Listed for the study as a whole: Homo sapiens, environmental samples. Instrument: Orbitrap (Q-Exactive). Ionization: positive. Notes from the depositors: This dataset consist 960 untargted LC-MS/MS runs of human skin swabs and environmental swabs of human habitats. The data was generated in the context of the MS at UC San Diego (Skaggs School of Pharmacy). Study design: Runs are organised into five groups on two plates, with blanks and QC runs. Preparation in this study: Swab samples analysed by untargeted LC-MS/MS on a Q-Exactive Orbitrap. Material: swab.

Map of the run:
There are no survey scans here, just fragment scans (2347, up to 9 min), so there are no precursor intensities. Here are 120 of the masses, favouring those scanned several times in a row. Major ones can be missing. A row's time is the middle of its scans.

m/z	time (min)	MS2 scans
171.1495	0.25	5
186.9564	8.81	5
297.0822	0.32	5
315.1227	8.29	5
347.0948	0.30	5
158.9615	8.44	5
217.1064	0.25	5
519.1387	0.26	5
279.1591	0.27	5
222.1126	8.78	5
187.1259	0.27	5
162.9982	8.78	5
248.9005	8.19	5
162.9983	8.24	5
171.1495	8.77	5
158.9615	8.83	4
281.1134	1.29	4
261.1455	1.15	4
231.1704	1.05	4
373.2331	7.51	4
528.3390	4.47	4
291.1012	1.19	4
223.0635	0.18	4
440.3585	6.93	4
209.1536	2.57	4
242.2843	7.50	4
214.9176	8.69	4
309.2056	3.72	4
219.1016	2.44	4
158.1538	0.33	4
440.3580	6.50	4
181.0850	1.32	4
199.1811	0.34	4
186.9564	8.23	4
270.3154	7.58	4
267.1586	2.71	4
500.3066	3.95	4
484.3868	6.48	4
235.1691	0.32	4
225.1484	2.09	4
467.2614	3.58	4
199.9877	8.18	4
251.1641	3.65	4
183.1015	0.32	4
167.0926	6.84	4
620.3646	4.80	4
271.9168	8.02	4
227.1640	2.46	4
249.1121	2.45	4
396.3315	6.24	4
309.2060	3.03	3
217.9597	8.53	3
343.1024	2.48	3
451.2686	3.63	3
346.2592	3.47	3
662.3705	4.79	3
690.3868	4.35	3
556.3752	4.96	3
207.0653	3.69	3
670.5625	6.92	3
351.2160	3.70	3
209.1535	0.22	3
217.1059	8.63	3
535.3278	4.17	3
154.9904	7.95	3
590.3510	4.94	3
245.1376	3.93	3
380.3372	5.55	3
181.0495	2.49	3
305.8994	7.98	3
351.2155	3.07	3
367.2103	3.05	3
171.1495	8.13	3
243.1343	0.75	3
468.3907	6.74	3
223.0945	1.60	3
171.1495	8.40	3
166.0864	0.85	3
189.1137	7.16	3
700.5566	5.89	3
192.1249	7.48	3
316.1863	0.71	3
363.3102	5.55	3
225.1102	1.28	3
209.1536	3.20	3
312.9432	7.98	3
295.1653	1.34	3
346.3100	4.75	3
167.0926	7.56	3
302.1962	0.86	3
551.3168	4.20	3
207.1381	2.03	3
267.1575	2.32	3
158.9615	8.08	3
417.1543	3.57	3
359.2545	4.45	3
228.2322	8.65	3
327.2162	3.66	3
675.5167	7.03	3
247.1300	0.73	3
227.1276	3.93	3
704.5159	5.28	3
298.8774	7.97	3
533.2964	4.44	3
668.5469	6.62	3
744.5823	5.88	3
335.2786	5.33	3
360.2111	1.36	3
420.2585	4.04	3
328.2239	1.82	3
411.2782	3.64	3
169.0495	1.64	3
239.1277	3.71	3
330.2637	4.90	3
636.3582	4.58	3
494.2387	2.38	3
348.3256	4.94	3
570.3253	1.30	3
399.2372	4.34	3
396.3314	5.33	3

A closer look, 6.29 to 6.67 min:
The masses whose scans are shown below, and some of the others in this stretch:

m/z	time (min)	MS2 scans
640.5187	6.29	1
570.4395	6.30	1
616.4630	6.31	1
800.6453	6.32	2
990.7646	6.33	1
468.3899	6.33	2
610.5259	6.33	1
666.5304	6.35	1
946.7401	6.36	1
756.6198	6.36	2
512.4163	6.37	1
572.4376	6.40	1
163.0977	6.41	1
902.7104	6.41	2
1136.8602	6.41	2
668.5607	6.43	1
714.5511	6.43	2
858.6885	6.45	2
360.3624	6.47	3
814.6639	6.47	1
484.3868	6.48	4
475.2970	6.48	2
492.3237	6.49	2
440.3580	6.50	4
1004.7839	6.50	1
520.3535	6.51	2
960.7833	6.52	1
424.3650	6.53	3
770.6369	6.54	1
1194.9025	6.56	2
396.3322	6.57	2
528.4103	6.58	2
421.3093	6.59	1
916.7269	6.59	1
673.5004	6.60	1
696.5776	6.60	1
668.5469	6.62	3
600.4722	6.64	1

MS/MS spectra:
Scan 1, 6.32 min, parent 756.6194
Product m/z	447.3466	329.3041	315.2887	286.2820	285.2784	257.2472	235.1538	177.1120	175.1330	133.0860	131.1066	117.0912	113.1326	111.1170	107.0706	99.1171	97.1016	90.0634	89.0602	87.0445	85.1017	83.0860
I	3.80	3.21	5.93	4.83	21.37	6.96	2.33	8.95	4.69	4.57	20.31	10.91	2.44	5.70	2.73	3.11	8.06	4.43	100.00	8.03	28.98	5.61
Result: Likely formula C40H82O11 ([M+NH4]+, ion C40H86NO11+).
Candidates for C40H82O11 [M+NH4]+, with the chance of each:
- CCCCCCCCCCCCCCOCCOCCOCCOCCOCCOCCOCCOCCOCCOCCOCCCCCC (in silico): 0.05
- CCCCCCCCCCCCCCOCC(C)OCC(C)OCC(C)OCC(C)OCC(C)OCC(C)OCCOCCOCCOCCO: 0.05
- something else: 0.90
Peak assignments:
- m/z 83.0860 C6H11+
- m/z 85.1017 C6H13+
- m/z 87.0445 C4H7O2+
- m/z 97.1016 C7H13+
- m/z 111.1170 C8H15+
- m/z 117.0912 C6H13O2+
- m/z 131.1066 C7H15O2+
- m/z 175.1330 C9H19O3+
- m/z 257.2472 C16H33O2+
- m/z 285.2784 C18H37O2+
- m/z 315.2887 C19H39O3+

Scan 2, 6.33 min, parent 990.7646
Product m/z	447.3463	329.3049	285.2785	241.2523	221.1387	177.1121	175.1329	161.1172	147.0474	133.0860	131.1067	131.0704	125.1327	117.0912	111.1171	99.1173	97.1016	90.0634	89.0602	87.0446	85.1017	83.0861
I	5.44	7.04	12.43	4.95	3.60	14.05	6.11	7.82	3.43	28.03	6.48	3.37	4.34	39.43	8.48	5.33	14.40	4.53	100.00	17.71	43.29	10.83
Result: By mass alone: 161.1172 C8H17O3+, 133.0860 C6H13O3+, 131.1067 C7H15O2+, 117.0912 C6H13O2+, 111.1171 C8H15+, 99.1173 C7H15+, 97.1016 C7H13+, 89.0602 C4H9O2+, 87.0446 C4H7O2+, 85.1017 C6H13+, 83.0861 C6H11+. Often a marker: 133.0860 (polyethylene glycol unit), 89.0602 (polyethylene glycol unit); isomers are possible.

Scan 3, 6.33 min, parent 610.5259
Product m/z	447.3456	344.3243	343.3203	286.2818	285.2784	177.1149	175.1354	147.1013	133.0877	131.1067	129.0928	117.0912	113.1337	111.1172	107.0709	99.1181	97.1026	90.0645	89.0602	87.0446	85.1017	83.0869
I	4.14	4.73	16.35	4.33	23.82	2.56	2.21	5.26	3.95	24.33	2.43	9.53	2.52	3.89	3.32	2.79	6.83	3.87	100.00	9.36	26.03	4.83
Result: Best ion formula, uncertain: C33H72NO8+.
Candidates for C33H68O8 [M+NH4]+, with the chance of each:
- CCCCCCCCCCCCCCOCC(C)OCC(C)OCC(C)OCC(C)OCC(C)OCCOCCO: 0.11
- CCCCCCCCCCCCCCOCCOCCOC(C)COC(C)COC(C)COC(C)COC(C)CO (in silico): 0.03
- something else: 0.86
Peak assignments:
- m/z 85.1017 C6H13+
- m/z 87.0446 C4H7O2+
- m/z 117.0912 C6H13O2+
- m/z 131.1067 C7H15O2+
- m/z 147.1013 C7H15O3+
- m/z 285.2784 C18H37O2+

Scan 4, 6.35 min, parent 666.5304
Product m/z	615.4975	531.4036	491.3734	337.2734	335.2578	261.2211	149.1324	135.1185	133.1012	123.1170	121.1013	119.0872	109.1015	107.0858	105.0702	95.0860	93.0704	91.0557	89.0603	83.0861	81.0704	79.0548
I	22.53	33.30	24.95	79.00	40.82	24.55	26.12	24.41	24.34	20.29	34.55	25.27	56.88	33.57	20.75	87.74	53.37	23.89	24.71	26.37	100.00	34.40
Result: Best ion formula, uncertain: C39H72NO7+.
Peak assignments:
- m/z 79.0548 C6H7+
- m/z 81.0704 C6H9+
- m/z 83.0861 C6H11+
- m/z 93.0704 C7H9+
- m/z 95.0860 C7H11+
- m/z 105.0702 C8H9+
- m/z 107.0858 C8H11+
- m/z 109.1015 C8H13+
- m/z 121.1013 C9H13+
- m/z 123.1170 C9H15+
- m/z 133.1012 C10H13+
- m/z 149.1324 C11H17+
- m/z 261.2211 C18H29O+
- m/z 335.2578 C21H35O3+
- m/z 337.2734 C21H37O3+
- m/z 491.3734 C30H51O5+

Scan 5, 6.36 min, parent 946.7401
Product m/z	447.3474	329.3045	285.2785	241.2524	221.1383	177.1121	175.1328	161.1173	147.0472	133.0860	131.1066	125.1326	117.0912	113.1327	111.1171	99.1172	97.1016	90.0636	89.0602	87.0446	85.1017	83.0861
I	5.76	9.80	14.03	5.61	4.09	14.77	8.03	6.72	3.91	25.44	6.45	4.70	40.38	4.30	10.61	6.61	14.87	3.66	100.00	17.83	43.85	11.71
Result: By mass alone: 161.1173 C8H17O3+, 133.0860 C6H13O3+, 131.1066 C7H15O2+, 117.0912 C6H13O2+, 111.1171 C8H15+, 99.1172 C7H15+, 97.1016 C7H13+, 89.0602 C4H9O2+, 87.0446 C4H7O2+, 85.1017 C6H13+, 83.0861 C6H11+. Often a marker: 133.0860 (polyethylene glycol unit), 89.0602 (polyethylene glycol unit); isomers are possible.

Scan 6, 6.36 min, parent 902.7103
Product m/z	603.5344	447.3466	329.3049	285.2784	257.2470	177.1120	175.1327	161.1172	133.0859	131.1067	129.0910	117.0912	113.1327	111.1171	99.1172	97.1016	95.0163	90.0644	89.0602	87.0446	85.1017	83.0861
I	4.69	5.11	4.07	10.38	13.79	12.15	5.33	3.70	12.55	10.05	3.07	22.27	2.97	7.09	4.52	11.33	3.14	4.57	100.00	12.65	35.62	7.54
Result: By mass alone: 133.0859 C6H13O3+, 131.1067 C7H15O2+, 117.0912 C6H13O2+, 111.1171 C8H15+, 97.1016 C7H13+, 89.0602 C4H9O2+, 87.0446 C4H7O2+, 85.1017 C6H13+, 83.0861 C6H11+. Often a marker: 89.0602 (polyethylene glycol unit); isomers are possible.

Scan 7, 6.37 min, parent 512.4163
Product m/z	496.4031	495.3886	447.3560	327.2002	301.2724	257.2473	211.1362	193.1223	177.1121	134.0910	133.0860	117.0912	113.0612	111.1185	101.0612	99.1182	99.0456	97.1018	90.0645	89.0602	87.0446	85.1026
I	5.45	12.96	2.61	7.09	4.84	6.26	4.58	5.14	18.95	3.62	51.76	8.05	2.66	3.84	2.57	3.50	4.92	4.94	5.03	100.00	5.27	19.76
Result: Tentatively Dodecylheptaglycol, CCCCCCCCCCCCOCCOCCOCCOCCOCCOCCOCCO or a related isomer (C26H54O8, [M+NH4]+). Likely class: Organooxygen compounds.
Peak assignments:
- m/z 87.0446 C4H7O2+
- m/z 89.0602 C4H9O2+
- m/z 97.1018 C7H13+
- m/z 117.0912 C6H13O2+
- m/z 133.0860 C6H13O3+
- m/z 177.1121 C8H17O4+
- m/z 193.1223 C12H17O2+
- m/z 257.2473 C16H33O2+
- m/z 495.3886 C26H55O8+ (NH3 lost)

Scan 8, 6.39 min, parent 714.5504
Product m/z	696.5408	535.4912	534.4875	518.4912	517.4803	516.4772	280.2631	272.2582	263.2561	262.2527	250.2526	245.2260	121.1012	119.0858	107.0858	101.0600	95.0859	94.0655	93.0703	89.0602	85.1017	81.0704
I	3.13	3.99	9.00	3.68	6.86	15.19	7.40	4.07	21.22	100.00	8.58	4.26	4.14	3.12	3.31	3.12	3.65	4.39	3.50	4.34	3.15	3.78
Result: A weak lead: HexCer 34:2;O3, C40H75NO9, [M+H]+.
Peak assignments:
- m/z 94.0655 C6H8N+
- m/z 121.1012 C9H13+
- m/z 245.2260 C18H29+
- m/z 250.2526 C17H32N+
- m/z 262.2527 C18H32N+
- m/z 272.2582 C16H34NO2+
- m/z 280.2631 C18H34NO+
- m/z 516.4772 C34H62NO2+
- m/z 534.4875 C34H64NO3+

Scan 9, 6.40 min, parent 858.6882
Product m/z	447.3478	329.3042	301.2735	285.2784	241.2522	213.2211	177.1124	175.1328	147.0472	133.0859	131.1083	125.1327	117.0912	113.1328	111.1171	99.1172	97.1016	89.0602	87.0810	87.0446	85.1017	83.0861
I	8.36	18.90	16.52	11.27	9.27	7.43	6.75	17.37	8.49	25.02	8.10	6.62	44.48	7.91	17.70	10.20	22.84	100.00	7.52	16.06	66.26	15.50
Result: Likely formula C45H92O13 ([M+NH4]+, ion C45H96NO13+). Likely class: Organooxygen compounds.
Peak assignments:
- m/z 83.0861 C6H11+
- m/z 85.1017 C6H13+
- m/z 87.0446 C4H7O2+
- m/z 87.0810 C5H11O+
- m/z 97.1016 C7H13+
- m/z 99.1172 C7H15+
- m/z 111.1171 C8H15+
- m/z 113.1328 C8H17+
- m/z 117.0912 C6H13O2+
- m/z 125.1327 C9H17+
- m/z 175.1328 C9H19O3+
- m/z 213.2211 C14H29O+
- m/z 241.2522 C16H33O+
- m/z 285.2784 C18H37O2+
- m/z 301.2735 C18H37O3+
- m/z 329.3042 C20H41O3+
- m/z 447.3478 C28H47O4+

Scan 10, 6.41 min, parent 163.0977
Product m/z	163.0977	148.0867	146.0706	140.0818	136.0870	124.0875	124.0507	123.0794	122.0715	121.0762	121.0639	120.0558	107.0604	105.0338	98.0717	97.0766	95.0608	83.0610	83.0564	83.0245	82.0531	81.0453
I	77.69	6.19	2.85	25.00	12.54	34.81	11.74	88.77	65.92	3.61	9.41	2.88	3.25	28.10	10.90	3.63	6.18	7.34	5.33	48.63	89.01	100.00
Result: Composition C8H11N4+; not identified further.
Peak assignments:
- m/z 81.0453 C4H5N2+ (C4H6N2 lost)
- m/z 83.0610 C4H7N2+ (C4H4N2 lost)
- m/z 95.0608 C5H7N2+ (C3H4N2 lost)
- m/z 98.0717 C4H8N3+ (C4H3N lost)
- m/z 122.0715 C6H8N3+ (C2H3N lost)
- m/z 123.0794 C6H9N3+•
- m/z 124.0875 C6H10N3+ (C2HN lost)
- m/z 136.0870 C7H10N3+ (HCN lost)
- m/z 163.0977 precursor

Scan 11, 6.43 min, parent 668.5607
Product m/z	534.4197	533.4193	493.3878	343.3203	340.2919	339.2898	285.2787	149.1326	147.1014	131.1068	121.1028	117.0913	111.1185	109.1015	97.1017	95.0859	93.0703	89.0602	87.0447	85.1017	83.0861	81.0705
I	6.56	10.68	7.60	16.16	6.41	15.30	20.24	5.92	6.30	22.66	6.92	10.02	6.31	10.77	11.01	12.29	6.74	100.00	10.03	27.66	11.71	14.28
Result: Tentative formulas, best first: C43H74NO4+, score 0.77. Assuming C43H74NO4+: fragments: 343.3203 C21H43O3+, 339.2898 C21H39O3+, 285.2787 C18H37O2+, 149.1326 C11H17+, 147.1014 C7H15O3+, 131.1068 C7H15O2+, 117.0913 C6H13O2+, 109.1015 C8H13+, 97.1017 C7H13+, 95.0859 C7H11+, 93.0703 C7H9+, 87.0447 C4H7O2+, 85.1017 C6H13+, 83.0861 C6H11+, 81.0705 C6H9+.

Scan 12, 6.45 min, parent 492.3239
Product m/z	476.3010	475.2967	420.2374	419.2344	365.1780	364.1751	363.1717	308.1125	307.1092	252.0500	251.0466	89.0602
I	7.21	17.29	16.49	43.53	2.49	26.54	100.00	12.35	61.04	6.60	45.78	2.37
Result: [M+NH4]+ of C28H43O4P; best candidate, uncertain: bis(2,4-ditert-butylphenyl) hydrogen phosphate, CC(C)(C)c1ccc(OP(=O)(O)Oc2ccc(C(C)(C)C)cc2C(C)(C)C)c(C(C)(C)C)c1. Likely class: Organic phosphoric acids and derivatives.
Candidates for C28H43O4P [M+NH4]+, with the chance of each:
- bis(2,4-ditert-butylphenyl) hydrogen phosphate, CC(C)(C)c1ccc(OP(=O)(O)Oc2ccc(C(C)(C)C)cc2C(C)(C)C)c(C(C)(C)C)c1: 0.64
- bis(2,6-ditert-butylphenyl) hydrogen phosphate, CC(C)(C)c1cccc(C(C)(C)C)c1OP(=O)(O)Oc1c(C(C)(C)C)cccc1C(C)(C)C: 0.04
- bis(3,5-ditert-butylphenyl) hydrogen phosphate, CC(C)(C)c1cc(OP(=O)(O)Oc2cc(C(C)(C)C)cc(C(C)(C)C)c2)cc(C(C)(C)C)c1: 0.03
- something else: 0.29
Peak assignments:
- m/z 251.0466 C12H12O4P+
- m/z 307.1092 C16H20O4P+
- m/z 363.1717 C20H28O4P+
- m/z 419.2344 C24H36O4P+ (C4H11N lost)
- m/z 475.2967 C28H44O4P+ (NH3 lost)

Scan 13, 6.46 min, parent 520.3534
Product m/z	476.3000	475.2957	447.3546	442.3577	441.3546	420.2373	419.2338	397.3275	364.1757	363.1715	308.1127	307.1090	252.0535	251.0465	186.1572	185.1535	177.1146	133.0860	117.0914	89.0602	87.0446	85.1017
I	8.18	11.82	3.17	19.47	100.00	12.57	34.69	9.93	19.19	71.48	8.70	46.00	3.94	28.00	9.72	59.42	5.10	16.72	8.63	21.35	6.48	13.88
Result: Best ion formula, uncertain: C30H51NO4P+.

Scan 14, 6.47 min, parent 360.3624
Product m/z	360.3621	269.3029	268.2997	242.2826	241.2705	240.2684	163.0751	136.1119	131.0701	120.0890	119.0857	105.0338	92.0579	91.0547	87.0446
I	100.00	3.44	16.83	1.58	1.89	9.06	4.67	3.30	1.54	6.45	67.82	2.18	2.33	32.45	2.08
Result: Composition C25H46N+; not identified further. Likely class: Benzene and substituted derivatives.
Peak assignments:
- m/z 91.0547 C7H7+
- m/z 119.0857 C9H11+
- m/z 136.1119 C9H14N+
- m/z 240.2684 C16H34N+
- m/z 268.2997 C18H38N+ (C7H8 lost)
- m/z 360.3621 precursor

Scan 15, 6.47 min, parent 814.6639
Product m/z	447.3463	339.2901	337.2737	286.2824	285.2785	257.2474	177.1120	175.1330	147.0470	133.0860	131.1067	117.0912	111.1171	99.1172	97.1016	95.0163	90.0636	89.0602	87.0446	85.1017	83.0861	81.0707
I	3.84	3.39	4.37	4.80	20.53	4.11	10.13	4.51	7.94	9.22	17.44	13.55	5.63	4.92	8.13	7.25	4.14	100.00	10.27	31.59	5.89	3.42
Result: Tentatively CCCCCCCCCCCCCCCCCCOCCOCCOCCCCCOCCOCCOCCOCCOCCOCCOCCOCCO or a related isomer (C43H88O12, [M+NH4]+).
Peak assignments:
- m/z 83.0861 C6H11+
- m/z 85.1017 C6H13+
- m/z 87.0446 C4H7O2+
- m/z 97.1016 C7H13+
- m/z 99.1172 C7H15+
- m/z 111.1171 C8H15+
- m/z 117.0912 C6H13O2+
- m/z 131.1067 C7H15O2+
- m/z 175.1330 C9H19O3+
- m/z 257.2474 C16H33O2+
- m/z 285.2785 C18H37O2+
- m/z 337.2737 C21H37O3+

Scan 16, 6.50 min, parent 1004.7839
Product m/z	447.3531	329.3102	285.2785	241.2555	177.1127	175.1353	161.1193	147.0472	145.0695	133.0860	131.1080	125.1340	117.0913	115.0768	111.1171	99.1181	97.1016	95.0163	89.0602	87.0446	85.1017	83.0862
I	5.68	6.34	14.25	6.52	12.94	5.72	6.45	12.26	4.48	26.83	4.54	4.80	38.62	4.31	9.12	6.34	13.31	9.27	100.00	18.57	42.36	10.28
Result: By mass alone: 133.0860 C6H13O3+, 117.0913 C6H13O2+, 111.1171 C8H15+, 97.1016 C7H13+, 89.0602 C4H9O2+, 87.0446 C4H7O2+, 85.1017 C6H13+, 83.0862 C6H11+. Often a marker: 133.0860 (polyethylene glycol unit), 89.0602 (polyethylene glycol unit); isomers are possible.

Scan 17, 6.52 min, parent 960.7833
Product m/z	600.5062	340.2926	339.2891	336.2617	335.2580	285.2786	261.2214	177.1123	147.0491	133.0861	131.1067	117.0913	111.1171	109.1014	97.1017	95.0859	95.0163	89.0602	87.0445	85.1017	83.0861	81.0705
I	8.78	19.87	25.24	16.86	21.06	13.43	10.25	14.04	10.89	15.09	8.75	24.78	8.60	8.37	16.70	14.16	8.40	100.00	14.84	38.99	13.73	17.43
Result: By mass alone: 133.0861 C6H13O3+, 131.1067 C7H15O2+, 117.0913 C6H13O2+, 111.1171 C8H15+, 109.1014 C8H13+, 97.1017 C7H13+, 95.0859 C7H11+, 89.0602 C4H9O2+, 87.0445 C4H7O2+, 85.1017 C6H13+, 83.0861 C6H11+, 81.0705 C6H9+. Often a marker: 133.0861 (polyethylene glycol unit), 89.0602 (polyethylene glycol unit); isomers are possible.

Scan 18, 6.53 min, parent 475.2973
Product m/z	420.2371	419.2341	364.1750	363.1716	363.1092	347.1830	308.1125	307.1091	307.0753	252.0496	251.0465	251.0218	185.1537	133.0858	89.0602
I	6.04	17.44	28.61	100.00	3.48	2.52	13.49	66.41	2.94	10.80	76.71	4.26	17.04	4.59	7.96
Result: Comes out with scan 12, and the two masses fit one molecule, C28H43O4P, as [M+NH4]+ there and [M+H]+ here. That would make the ion C28H44O4P+.
Peak assignments:
- m/z 251.0465 C12H12O4P+
- m/z 307.1091 C16H20O4P+
- m/z 363.1716 C20H28O4P+
- m/z 419.2341 C24H36O4P+ (C4H8 lost)

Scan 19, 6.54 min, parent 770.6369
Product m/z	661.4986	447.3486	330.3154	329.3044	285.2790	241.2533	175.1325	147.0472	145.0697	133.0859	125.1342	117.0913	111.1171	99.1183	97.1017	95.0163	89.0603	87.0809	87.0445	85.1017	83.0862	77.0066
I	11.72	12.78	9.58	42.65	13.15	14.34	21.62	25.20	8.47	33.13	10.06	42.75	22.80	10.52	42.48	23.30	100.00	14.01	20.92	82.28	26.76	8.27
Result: Best ion formula, uncertain: C41H88NO11+.
Peak assignments:
- m/z 83.0862 C6H11+
- m/z 85.1017 C6H13+
- m/z 87.0445 C4H7O2+
- m/z 87.0809 C5H11O+
- m/z 97.1017 C7H13+
- m/z 111.1171 C8H15+
- m/z 117.0913 C6H13O2+
- m/z 175.1325 C9H19O3+
- m/z 241.2533 C16H33O+
- m/z 285.2790 C18H37O2+
- m/z 329.3044 C20H41O3+
- m/z 330.3154 C23H40N+

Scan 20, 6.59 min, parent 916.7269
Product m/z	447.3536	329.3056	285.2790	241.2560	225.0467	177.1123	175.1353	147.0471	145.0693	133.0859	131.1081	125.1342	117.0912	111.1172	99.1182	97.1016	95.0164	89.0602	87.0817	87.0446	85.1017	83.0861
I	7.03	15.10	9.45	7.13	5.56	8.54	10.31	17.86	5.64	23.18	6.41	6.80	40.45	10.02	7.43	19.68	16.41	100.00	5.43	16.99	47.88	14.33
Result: By mass alone: 133.0859 C6H13O3+, 117.0912 C6H13O2+, 111.1172 C8H15+, 97.1016 C7H13+, 89.0602 C4H9O2+, 87.0446 C4H7O2+, 85.1017 C6H13+, 83.0861 C6H11+. Often a marker: 133.0859 (polyethylene glycol unit), 89.0602 (polyethylene glycol unit); isomers are possible.

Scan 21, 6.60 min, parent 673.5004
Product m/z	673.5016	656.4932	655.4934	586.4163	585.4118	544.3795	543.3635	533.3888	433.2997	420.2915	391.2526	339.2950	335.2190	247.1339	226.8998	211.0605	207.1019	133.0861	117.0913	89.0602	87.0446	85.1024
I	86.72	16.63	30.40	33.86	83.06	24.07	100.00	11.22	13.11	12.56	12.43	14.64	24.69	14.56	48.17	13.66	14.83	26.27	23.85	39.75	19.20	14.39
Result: Best ion formula, uncertain: C39H70NaO7+. This ion alone may not settle the call.

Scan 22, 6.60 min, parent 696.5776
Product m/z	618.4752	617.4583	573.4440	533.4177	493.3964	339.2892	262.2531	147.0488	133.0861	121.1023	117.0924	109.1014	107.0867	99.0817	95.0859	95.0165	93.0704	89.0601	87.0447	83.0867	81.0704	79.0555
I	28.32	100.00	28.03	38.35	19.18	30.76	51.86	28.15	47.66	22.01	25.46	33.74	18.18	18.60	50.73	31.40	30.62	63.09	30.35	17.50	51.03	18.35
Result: Best ion formula, uncertain: C41H78NO7+.
Peak assignments:
- m/z 81.0704 C6H9+
- m/z 87.0447 C4H7O2+
- m/z 93.0704 C7H9+
- m/z 95.0859 C7H11+
- m/z 109.1014 C8H13+
- m/z 262.2531 C18H32N+
- m/z 339.2892 C21H39O3+

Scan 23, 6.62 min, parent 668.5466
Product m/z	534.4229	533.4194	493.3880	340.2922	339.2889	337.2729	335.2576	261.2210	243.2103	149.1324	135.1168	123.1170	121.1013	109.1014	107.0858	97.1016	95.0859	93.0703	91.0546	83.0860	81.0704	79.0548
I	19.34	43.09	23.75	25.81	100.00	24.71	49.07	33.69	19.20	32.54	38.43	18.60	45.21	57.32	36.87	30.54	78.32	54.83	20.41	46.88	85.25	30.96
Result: Best ion formula, uncertain: C39H74NO7+.
Peak assignments:
- m/z 79.0548 C6H7+
- m/z 81.0704 C6H9+
- m/z 83.0860 C6H11+
- m/z 91.0546 C7H7+
- m/z 93.0703 C7H9+
- m/z 95.0859 C7H11+
- m/z 97.1016 C7H13+
- m/z 107.0858 C8H11+
- m/z 109.1014 C8H13+
- m/z 121.1013 C9H13+
- m/z 123.1170 C9H15+
- m/z 135.1168 C10H15+
- m/z 149.1324 C11H17+
- m/z 243.2103 C18H27+
- m/z 261.2210 C18H29O+
- m/z 335.2576 C21H35O3+
- m/z 337.2729 C21H37O3+
- m/z 339.2889 C21H39O3+
- m/z 493.3880 C30H53O5+

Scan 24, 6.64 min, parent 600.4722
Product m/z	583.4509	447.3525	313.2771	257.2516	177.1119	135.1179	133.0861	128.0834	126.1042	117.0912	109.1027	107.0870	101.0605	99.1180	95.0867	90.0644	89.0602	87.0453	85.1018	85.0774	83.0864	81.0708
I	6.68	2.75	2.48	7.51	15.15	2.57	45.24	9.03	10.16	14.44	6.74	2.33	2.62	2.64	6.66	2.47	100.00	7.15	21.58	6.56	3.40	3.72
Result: By mass alone: 133.0861 C6H13O3+, 117.0912 C6H13O2+, 89.0602 C4H9O2+, 85.1018 C6H13+. Often a marker: 133.0861 (polyethylene glycol unit), 89.0602 (polyethylene glycol unit); isomers are possible.

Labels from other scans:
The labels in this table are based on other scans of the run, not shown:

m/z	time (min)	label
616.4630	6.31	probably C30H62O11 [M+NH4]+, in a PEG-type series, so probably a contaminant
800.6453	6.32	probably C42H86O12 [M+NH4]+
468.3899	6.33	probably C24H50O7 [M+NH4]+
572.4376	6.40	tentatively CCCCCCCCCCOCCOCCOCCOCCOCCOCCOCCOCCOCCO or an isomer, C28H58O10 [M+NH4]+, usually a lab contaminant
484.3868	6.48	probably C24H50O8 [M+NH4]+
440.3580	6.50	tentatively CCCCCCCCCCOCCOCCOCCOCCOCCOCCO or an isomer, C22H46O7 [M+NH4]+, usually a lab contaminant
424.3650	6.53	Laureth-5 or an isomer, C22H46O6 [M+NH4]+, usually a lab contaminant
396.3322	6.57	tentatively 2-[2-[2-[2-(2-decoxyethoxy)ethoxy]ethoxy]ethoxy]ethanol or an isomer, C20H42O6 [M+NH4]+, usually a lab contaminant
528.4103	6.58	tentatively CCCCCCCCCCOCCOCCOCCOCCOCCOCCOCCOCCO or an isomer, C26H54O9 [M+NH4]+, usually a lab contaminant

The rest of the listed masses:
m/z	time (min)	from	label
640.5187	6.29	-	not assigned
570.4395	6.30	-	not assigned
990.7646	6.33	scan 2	not assigned
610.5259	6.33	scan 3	tentatively C33H72NO8+, in a PEG-type series, so probably a contaminant
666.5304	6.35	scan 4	tentatively C39H72NO7+
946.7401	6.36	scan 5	not assigned
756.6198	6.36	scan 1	probably C40H82O11 [M+NH4]+
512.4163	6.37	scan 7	tentatively Dodecylheptaglycol or an isomer, C26H54O8 [M+NH4]+, usually a lab contaminant
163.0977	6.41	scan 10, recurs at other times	C8H11N4+ (perhaps background, or a peak's tail)
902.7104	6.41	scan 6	not assigned
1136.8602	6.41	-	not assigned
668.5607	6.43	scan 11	not assigned
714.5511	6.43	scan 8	tentatively HexCer 34:2;O3, C40H75NO9 [M+H]+
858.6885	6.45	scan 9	probably C45H92O13 [M+NH4]+
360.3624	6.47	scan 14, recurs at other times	C25H46N+ (perhaps background, or a peak's tail)
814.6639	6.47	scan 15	tentatively CCCCCCCCCCCCCCCCCCOCCOCCOCCCCCOCCOCCOCCOCCOCCOCCOCCOCCO or an isomer, C43H88O12 [M+NH4]+, usually a lab contaminant
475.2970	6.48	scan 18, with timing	probably [M+H]+ of the molecule that gives 492.3237 (C28H43O4P), usually a lab contaminant
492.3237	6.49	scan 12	tentatively bis(2,4-ditert-butylphenyl) hydrogen phosphate, C28H43O4P [M+NH4]+, usually a lab contaminant
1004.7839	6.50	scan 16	not assigned
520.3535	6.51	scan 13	tentatively C30H51NO4P+
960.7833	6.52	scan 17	not assigned
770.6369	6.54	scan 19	tentatively C41H88NO11+
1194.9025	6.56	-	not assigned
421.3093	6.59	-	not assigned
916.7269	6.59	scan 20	not assigned
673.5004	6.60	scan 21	tentatively C39H70NaO7+
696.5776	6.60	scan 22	tentatively C41H78NO7+
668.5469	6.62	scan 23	tentatively C39H74NO7+
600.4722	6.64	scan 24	not assigned

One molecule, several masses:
- At 6.49 min, 2 masses probably come from one molecule, tentatively bis(2,4-ditert-butylphenyl) hydrogen phosphate (C28H43O4P), usually a lab contaminant: 492.3237 [M+NH4]+ and 475.2970 [M+H]+.